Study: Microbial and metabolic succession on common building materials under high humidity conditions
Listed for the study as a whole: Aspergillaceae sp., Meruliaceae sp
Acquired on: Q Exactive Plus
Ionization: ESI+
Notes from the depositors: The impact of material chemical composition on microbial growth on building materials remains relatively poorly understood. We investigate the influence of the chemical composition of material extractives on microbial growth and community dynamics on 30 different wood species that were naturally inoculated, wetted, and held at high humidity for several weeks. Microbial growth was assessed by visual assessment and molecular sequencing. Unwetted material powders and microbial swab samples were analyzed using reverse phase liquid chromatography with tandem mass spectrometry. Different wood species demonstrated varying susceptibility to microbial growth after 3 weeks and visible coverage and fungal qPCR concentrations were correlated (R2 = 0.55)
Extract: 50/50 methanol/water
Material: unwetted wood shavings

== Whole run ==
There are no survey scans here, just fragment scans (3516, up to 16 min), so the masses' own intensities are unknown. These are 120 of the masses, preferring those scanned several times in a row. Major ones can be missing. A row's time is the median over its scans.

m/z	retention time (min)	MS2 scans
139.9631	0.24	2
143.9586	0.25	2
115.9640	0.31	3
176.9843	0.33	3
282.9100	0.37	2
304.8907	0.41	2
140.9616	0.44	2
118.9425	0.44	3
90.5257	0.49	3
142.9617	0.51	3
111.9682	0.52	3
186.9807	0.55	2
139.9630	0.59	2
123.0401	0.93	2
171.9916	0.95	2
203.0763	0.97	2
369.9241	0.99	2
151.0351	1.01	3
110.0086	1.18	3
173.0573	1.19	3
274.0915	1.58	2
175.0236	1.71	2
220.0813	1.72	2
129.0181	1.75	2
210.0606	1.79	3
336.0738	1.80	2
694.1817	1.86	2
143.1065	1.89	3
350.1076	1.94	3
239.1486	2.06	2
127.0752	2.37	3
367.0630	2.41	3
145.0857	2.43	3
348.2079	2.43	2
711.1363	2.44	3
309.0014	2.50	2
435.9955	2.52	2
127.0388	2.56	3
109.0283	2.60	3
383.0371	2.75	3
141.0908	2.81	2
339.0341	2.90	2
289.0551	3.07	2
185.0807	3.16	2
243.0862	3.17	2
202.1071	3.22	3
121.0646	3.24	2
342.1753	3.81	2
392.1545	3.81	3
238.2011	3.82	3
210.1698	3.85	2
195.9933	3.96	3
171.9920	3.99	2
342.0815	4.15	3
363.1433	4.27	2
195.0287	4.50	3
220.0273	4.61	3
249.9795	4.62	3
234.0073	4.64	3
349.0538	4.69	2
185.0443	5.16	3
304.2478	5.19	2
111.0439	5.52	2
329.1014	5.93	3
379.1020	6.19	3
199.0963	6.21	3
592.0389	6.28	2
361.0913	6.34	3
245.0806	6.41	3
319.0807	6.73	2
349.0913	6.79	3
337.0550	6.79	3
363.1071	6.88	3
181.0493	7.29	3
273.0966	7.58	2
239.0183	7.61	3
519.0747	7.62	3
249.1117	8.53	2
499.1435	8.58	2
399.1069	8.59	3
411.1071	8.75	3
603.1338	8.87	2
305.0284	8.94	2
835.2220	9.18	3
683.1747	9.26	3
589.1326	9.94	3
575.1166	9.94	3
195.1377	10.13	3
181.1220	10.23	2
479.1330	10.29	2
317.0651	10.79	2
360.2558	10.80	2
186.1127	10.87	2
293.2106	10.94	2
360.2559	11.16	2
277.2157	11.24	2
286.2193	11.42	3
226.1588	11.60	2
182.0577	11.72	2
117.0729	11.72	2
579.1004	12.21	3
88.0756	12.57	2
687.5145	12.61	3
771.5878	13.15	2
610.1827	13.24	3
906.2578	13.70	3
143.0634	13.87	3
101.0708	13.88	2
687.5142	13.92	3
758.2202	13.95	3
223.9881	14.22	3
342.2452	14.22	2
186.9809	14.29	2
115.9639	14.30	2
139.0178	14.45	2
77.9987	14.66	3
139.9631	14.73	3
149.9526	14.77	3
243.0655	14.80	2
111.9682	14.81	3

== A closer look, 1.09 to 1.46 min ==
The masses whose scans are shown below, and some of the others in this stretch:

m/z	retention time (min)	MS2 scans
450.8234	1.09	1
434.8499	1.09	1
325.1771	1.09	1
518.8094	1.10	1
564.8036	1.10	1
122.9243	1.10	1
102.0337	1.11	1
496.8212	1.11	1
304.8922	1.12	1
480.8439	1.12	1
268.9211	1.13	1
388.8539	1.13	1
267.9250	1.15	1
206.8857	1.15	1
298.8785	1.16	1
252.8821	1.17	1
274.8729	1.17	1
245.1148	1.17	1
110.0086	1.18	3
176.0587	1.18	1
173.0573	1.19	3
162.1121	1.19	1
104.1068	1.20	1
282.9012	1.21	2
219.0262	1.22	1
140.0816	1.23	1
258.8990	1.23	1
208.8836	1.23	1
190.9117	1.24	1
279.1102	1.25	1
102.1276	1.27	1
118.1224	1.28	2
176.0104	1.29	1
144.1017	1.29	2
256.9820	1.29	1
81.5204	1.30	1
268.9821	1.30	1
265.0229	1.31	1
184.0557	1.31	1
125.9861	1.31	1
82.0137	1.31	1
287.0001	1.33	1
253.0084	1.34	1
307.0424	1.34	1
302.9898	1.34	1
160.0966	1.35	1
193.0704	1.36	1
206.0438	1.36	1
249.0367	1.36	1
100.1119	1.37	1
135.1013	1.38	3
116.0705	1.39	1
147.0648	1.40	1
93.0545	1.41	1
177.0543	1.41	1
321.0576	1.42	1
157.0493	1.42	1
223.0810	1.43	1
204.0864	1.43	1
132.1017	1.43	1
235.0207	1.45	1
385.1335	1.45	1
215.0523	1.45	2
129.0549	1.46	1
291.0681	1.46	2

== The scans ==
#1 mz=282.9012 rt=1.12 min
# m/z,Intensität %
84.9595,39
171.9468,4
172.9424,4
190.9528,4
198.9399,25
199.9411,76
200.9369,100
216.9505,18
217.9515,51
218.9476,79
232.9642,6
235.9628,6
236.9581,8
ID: Reads as inorganic or metal-containing ion.

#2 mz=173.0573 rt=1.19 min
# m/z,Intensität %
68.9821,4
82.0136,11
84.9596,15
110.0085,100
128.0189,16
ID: The ion is C6H14KO3+. This ion alone may not settle the call. Some main peaks are unassigned, so the spectrum may be mixed.

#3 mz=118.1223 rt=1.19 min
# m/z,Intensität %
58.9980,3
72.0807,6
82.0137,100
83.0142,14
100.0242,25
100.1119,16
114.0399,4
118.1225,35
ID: The ion is C6H16NO+. Some main peaks are unassigned, so the spectrum may be mixed.

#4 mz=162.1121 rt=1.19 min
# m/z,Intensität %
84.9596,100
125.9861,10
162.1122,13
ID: The ion is C7H16NO3+. Some main peaks are unassigned, so the spectrum may be mixed.

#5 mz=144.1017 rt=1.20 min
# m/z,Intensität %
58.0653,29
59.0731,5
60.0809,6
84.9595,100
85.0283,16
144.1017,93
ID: The ion is C7H14NO2+. This scan alone may not settle the call.

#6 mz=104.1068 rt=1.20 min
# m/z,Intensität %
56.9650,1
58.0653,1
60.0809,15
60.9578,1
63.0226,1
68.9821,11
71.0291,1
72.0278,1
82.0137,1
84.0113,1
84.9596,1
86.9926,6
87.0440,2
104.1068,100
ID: Choline, C[N+](C)(C)CCO; C5H14NO, [M]+. No standard was run.

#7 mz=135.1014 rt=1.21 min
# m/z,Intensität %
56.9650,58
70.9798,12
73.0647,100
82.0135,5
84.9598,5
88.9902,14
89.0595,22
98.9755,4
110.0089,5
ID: [M+H]+ of C6H14O3, probably 2-(2-Ethoxyethoxy)ethanol, CCOCCOCCO. Likely class: Organooxygen compounds.
Peak formulas, by exact mass:
  89.0595: C4H9O2+ (loss of C2H6O)
  73.0647: C4H9O+ (loss of C2H6O2)
Possible structures for C6H14O3 [M+H]+ (probability):
  2-(2-Ethoxyethoxy)ethanol, CCOCCOCCO 70%
  not listed 30%

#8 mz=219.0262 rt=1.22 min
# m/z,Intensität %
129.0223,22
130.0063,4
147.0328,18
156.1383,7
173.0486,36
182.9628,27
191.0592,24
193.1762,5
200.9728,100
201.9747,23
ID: Ion formula probably C6H12KO6+. This spectrum alone may not be enough to confirm it. Some main peaks are unassigned, so the spectrum may be mixed.

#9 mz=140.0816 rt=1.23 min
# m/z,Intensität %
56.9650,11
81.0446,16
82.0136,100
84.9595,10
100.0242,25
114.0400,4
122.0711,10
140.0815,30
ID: C6H10N3O+; most likely C6H9N3O as [M+H]+. No structure assigned. Some main peaks are unassigned, so the spectrum may be mixed.

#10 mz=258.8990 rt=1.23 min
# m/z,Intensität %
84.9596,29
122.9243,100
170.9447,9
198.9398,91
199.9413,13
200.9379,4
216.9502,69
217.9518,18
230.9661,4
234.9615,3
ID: Reads as inorganic or metal-containing ion.

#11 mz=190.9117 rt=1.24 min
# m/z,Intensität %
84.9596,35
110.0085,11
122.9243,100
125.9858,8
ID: Reads as inorganic or metal-containing ion.

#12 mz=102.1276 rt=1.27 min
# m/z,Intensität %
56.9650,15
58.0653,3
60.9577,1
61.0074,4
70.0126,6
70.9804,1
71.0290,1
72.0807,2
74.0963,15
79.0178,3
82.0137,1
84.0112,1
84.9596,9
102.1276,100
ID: The ion is C6H16N+.

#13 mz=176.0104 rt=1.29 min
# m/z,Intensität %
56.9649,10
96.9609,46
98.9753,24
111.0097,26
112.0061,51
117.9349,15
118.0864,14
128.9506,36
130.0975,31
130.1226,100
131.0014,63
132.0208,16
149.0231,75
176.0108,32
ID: Ion formula probably C7H7KNO2+. This ion alone may not settle the call. Some main peaks are unassigned, so the spectrum may be mixed.

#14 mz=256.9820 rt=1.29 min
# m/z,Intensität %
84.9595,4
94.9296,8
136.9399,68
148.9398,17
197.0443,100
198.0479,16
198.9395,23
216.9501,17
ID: Reads as inorganic or metal-containing ion.

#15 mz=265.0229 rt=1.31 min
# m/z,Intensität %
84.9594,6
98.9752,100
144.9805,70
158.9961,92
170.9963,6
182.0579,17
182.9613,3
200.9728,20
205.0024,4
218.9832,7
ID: Reads as inorganic or metal-containing ion.

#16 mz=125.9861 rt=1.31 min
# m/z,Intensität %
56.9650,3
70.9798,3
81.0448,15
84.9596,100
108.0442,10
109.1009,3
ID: Reads as inorganic or metal-containing ion. This scan alone may not settle the call.

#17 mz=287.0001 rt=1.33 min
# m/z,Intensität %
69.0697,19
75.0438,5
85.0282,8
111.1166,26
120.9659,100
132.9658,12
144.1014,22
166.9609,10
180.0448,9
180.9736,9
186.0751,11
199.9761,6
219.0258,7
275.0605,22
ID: By mass alone: 85.0282 C4H5O2+, 75.0438 C3H7O2+, 69.0697 C5H9+.

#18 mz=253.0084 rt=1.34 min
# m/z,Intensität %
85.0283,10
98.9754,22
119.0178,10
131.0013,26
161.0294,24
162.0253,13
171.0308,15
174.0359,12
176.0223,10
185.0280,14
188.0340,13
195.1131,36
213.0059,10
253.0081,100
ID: Unknown.

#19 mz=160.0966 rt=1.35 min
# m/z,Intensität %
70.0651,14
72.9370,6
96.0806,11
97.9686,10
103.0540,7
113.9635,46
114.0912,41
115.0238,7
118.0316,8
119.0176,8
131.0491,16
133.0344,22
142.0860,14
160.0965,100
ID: C7H14NO3+; most likely C7H13NO3 as [M+H]+. No structure assigned.

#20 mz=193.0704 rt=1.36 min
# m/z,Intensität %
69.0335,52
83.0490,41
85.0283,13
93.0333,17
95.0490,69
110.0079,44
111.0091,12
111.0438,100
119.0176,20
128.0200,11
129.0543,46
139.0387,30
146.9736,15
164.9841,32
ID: C7H12O6, [M+H]+: Quinic acid or an isomer (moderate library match). O=C(O)C1(O)CC(O)C(O)C(O)C1.
Peak formulas, by exact mass:
  139.0387: C7H7O3+ (loss of 3 H2O)
  129.0543: C6H9O3+ (loss of CH2O2 + H2O)
  111.0438: C6H7O2+
  95.0490: C6H7O+
  93.0333: C6H5O+
  85.0283: C4H5O2+
  83.0490: C5H7O+
  69.0335: C4H5O+

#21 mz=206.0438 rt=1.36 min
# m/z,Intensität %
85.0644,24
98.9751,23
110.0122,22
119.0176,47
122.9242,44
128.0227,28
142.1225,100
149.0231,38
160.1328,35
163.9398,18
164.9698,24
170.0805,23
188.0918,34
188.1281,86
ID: Unknown.

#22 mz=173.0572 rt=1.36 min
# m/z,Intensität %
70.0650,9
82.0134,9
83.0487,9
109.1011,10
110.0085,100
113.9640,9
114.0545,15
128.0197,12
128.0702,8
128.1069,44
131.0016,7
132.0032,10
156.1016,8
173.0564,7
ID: Ion formula probably C6H14KO3+. This ion alone may not settle the call. Some main peaks are unassigned, so the spectrum may be mixed.

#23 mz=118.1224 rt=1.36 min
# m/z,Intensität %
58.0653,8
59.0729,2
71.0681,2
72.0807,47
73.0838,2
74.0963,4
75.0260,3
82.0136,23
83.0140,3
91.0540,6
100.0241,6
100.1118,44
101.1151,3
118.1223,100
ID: [M+H]+ of C6H15NO, probably N,N-Diethylethanolamine, CCN(CC)CCO. Likely class: Organonitrogen compounds.
Peak formulas, by exact mass:
  118.1223: C6H16NO+ precursor
  100.1118: C6H14N+ (loss of H2O)
  74.0963: C4H12N+ (loss of C2H4O)
  72.0807: C4H10N+ (loss of C2H6O)
  58.0653: C3H8N+ (loss of C3H8O)
Possible structures for C6H15NO [M+H]+ (probability):
  N,N-Diethylethanolamine, CCN(CC)CCO 87%
  not listed 13%

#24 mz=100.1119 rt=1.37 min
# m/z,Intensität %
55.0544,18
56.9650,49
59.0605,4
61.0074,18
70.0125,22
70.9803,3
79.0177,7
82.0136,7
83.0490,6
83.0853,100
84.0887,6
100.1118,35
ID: The ion is C6H14N+.
Peak formulas, by exact mass:
  100.1118: C6H14N+ precursor
  83.0853: C6H11+ (loss of NH3)
  55.0544: C4H7+ (loss of C2H7N)

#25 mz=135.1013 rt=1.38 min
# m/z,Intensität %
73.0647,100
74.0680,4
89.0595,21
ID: [M+H]+ of C6H14O3, probably 2-(2-Ethoxyethoxy)ethanol, CCOCCOCCO.
Peak formulas, by exact mass:
  89.0595: C4H9O2+ (loss of C2H6O)
  73.0647: C4H9O+ (loss of C2H6O2)
Possible structures for C6H14O3 [M+H]+ (probability):
  2-(2-Ethoxyethoxy)ethanol, CCOCCOCCO 80%
  not listed 20%

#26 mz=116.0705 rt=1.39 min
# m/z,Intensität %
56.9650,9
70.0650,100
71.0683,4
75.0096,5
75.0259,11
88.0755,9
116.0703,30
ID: [M+H]+ of C5H9NO2, probably Proline, O=C(O)C1CCCN1. Likely class: Carboxylic acids and derivatives.
Peak formulas, by exact mass:
  116.0703: C5H10NO2+ precursor
  88.0755: C4H10NO+ (loss of CO)
  70.0650: C4H8N+ pyrrolinium (proline/pyrrolidine immonium)
Possible structures for C5H9NO2 [M+H]+ (probability):
  Proline, O=C(O)C1CCCN1 89%
  not listed 11%

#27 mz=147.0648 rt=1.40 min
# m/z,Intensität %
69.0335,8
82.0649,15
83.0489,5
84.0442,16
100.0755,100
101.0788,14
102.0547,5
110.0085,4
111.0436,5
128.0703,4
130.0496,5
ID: The ion is C6H11O4+. This scan alone may not settle the call. Some main peaks are unassigned, so the spectrum may be mixed.

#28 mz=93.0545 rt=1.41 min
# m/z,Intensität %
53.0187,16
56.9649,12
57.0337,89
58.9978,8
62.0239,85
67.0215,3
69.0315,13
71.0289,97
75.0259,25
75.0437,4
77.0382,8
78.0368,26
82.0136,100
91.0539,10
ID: The ion is C3H9O3+. Some main peaks are unassigned, so the spectrum may be mixed.

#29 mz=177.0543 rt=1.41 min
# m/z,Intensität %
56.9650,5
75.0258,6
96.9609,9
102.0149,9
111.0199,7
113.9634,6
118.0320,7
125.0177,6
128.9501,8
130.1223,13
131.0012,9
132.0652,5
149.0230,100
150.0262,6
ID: Ion formula probably C10H9O3+.
Peak formulas, by exact mass:
  149.0230: C8H5O3+ (loss of C2H4)
Possible structures (probability):
  Dimethyl phthalate, COC(=O)c1ccccc1C(=O)OC as [M+H-H2O]+ 25%
  4-(1,3-dioxol-2-yl)benzaldehyde, O=Cc1ccc(C2OC=CO2)cc1 as [M+H]+ 4%
  not listed 71%

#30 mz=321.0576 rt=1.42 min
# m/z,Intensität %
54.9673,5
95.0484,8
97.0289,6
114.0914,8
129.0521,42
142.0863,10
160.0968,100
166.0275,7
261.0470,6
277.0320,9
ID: By mass alone: 160.0968 C7H14NO3+, 142.0863 C7H12NO2+, 114.0914 C6H12NO+, 97.0289 C5H5O2+.

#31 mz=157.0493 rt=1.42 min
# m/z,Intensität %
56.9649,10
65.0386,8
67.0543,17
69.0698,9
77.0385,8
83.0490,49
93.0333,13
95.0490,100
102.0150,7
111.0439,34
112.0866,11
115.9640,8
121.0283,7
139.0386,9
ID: Appears at about the same time as scan 20, and together they fit one molecule, C7H12O6, as [M+H]+ there and [M+H-2H2O]+ here. The ion is then C7H9O4+.
Peak formulas, by exact mass:
  139.0386: C7H7O3+ (loss of H2O)
  121.0283: C7H5O2+ (loss of 2 H2O)
  111.0439: C6H7O2+ (loss of CH2O2)
  95.0490: C6H7O+ (loss of CH2O3)
  93.0333: C6H5O+ (loss of CH2O2 + H2O)
  83.0490: C5H7O+ (loss of C2H2O3)
  77.0385: C6H5+ (loss of CH4O4)
  69.0698: C5H9+ (loss of C2O4)
  67.0543: C5H7+ (loss of C2H2O4)
  65.0386: C5H5+ (loss of C2H4O4)

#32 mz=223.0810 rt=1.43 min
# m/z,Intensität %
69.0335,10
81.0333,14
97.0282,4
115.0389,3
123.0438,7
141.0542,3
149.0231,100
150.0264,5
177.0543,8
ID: C8H15O7+; most likely C8H14O7 as [M+H]+. No structure assigned.

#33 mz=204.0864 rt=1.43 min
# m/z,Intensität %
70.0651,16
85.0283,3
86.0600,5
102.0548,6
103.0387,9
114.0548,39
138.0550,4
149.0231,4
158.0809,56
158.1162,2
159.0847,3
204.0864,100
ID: The ion is C8H14NO5+. Likely class: Carboxylic acids and derivatives.
Peak formulas, by exact mass:
  204.0864: C8H14NO5+ precursor
  158.0809: C7H12NO3+ (loss of CH2O2)
  138.0550: C7H8NO2+
  114.0548: C5H8NO2+ (loss of C3H6O3)
  103.0387: C4H7O3+
  102.0548: C4H8NO2+
  86.0600: C4H8NO+
  85.0283: C4H5O2+
  70.0651: C4H8N+

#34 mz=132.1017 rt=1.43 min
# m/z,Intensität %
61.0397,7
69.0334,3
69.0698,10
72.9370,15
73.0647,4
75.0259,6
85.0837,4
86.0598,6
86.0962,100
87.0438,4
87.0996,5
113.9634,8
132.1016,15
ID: C6H14NO2+; most likely C6H13NO2 as [M+H]+. No structure assigned. Likely class: Carboxylic acids and derivatives.
Peak formulas, by exact mass:
  132.1016: C6H14NO2+ precursor
  87.0438: C4H7O2+ (loss of C2H7N)
  86.0962: C5H12N+ (loss of CH2O2)
  86.0598: C4H8NO+ (loss of C2H6O)
  69.0698: C5H9+ (loss of CH5NO2)
Possible structures for C6H13NO2 [M+H]+ (probability):
  Leucine, CC(C)CC(N)C(=O)O 28%
  Isoleucine, CCC(C)C(N)C(=O)O 12%
  Norleucine, CCCCC(N)C(=O)O 5%
  not listed 55%

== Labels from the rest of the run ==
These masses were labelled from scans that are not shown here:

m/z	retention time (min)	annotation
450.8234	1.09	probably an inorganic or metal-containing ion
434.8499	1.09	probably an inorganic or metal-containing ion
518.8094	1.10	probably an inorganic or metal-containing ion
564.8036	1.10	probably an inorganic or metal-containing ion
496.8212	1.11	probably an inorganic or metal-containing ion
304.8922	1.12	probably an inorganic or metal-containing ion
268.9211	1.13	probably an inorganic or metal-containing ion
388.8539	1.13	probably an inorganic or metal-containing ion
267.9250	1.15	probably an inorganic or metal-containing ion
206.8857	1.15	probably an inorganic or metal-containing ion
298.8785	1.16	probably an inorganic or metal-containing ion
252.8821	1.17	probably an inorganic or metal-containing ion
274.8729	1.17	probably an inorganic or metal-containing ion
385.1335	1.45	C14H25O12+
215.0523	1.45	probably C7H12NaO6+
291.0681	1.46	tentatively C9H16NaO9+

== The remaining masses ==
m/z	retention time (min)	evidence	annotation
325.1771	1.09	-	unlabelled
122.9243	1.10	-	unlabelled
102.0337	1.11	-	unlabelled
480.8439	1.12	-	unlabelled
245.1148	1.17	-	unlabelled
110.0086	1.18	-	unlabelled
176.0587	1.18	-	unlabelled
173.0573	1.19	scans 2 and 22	probably C6H14KO3+ (the spectrum may be mixed)
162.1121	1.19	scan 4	probably C7H16NO3+ (the spectrum may be mixed)
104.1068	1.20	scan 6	likely Choline, C5H14NO [M]+
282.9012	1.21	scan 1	probably an inorganic or metal-containing ion
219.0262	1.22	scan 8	tentatively C6H12KO6+ (the spectrum may be mixed)
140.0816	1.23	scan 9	probably C6H9N3O [M+H]+ (the spectrum may be mixed)
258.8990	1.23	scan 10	probably an inorganic or metal-containing ion
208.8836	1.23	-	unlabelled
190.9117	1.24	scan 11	probably an inorganic or metal-containing ion
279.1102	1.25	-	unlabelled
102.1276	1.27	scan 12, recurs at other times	probably C6H16N+ (perhaps background, or a peak's tail)
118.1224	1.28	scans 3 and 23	likely N,N-Diethylethanolamine, C6H15NO [M+H]+, usually a lab contaminant
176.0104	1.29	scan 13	tentatively C7H7KNO2+ (the spectrum may be mixed)
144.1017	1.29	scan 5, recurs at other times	probably C7H14NO2+ (perhaps background, or a peak's tail)
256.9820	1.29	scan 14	probably an inorganic or metal-containing ion
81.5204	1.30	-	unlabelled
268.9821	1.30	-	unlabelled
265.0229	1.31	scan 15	probably an inorganic or metal-containing ion
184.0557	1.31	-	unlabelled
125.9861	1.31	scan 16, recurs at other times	probably an inorganic or metal-containing ion (perhaps background, or a peak's tail)
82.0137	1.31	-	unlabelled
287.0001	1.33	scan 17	unlabelled
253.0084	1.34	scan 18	unlabelled
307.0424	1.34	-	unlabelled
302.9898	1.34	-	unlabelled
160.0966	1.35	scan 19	probably C7H13NO3 [M+H]+
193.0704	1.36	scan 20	tentatively Quinic acid or an isomer, C7H12O6 [M+H]+
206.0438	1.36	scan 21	unlabelled
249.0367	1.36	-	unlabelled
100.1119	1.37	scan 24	C6H14N+
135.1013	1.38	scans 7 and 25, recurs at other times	likely 2-(2-Ethoxyethoxy)ethanol, C6H14O3 [M+H]+, usually a lab contaminant (perhaps background, or a peak's tail)
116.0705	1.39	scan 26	likely Proline, C5H9NO2 [M+H]+
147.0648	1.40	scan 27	probably C6H11O4+ (the spectrum may be mixed)
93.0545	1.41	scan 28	probably C3H9O3+ (the spectrum may be mixed)
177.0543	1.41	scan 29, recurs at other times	tentatively C10H9O3+ (perhaps background, or a peak's tail)
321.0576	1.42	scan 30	unlabelled
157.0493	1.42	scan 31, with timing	probably [M+H-2H2O]+ of the molecule that gives 193.0704 (tentatively Quinic acid or an isomer)
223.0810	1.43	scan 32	probably C8H14O7 [M+H]+
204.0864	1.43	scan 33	C8H14NO5+
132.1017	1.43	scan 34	probably C6H13NO2 [M+H]+
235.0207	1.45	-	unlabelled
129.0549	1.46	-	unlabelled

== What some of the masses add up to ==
- At 1.36 min, 2 masses probably come from one molecule, tentatively Quinic acid or an isomer (C7H12O6): 193.0704 [M+H]+ and 157.0493 [M+H-2H2O]+.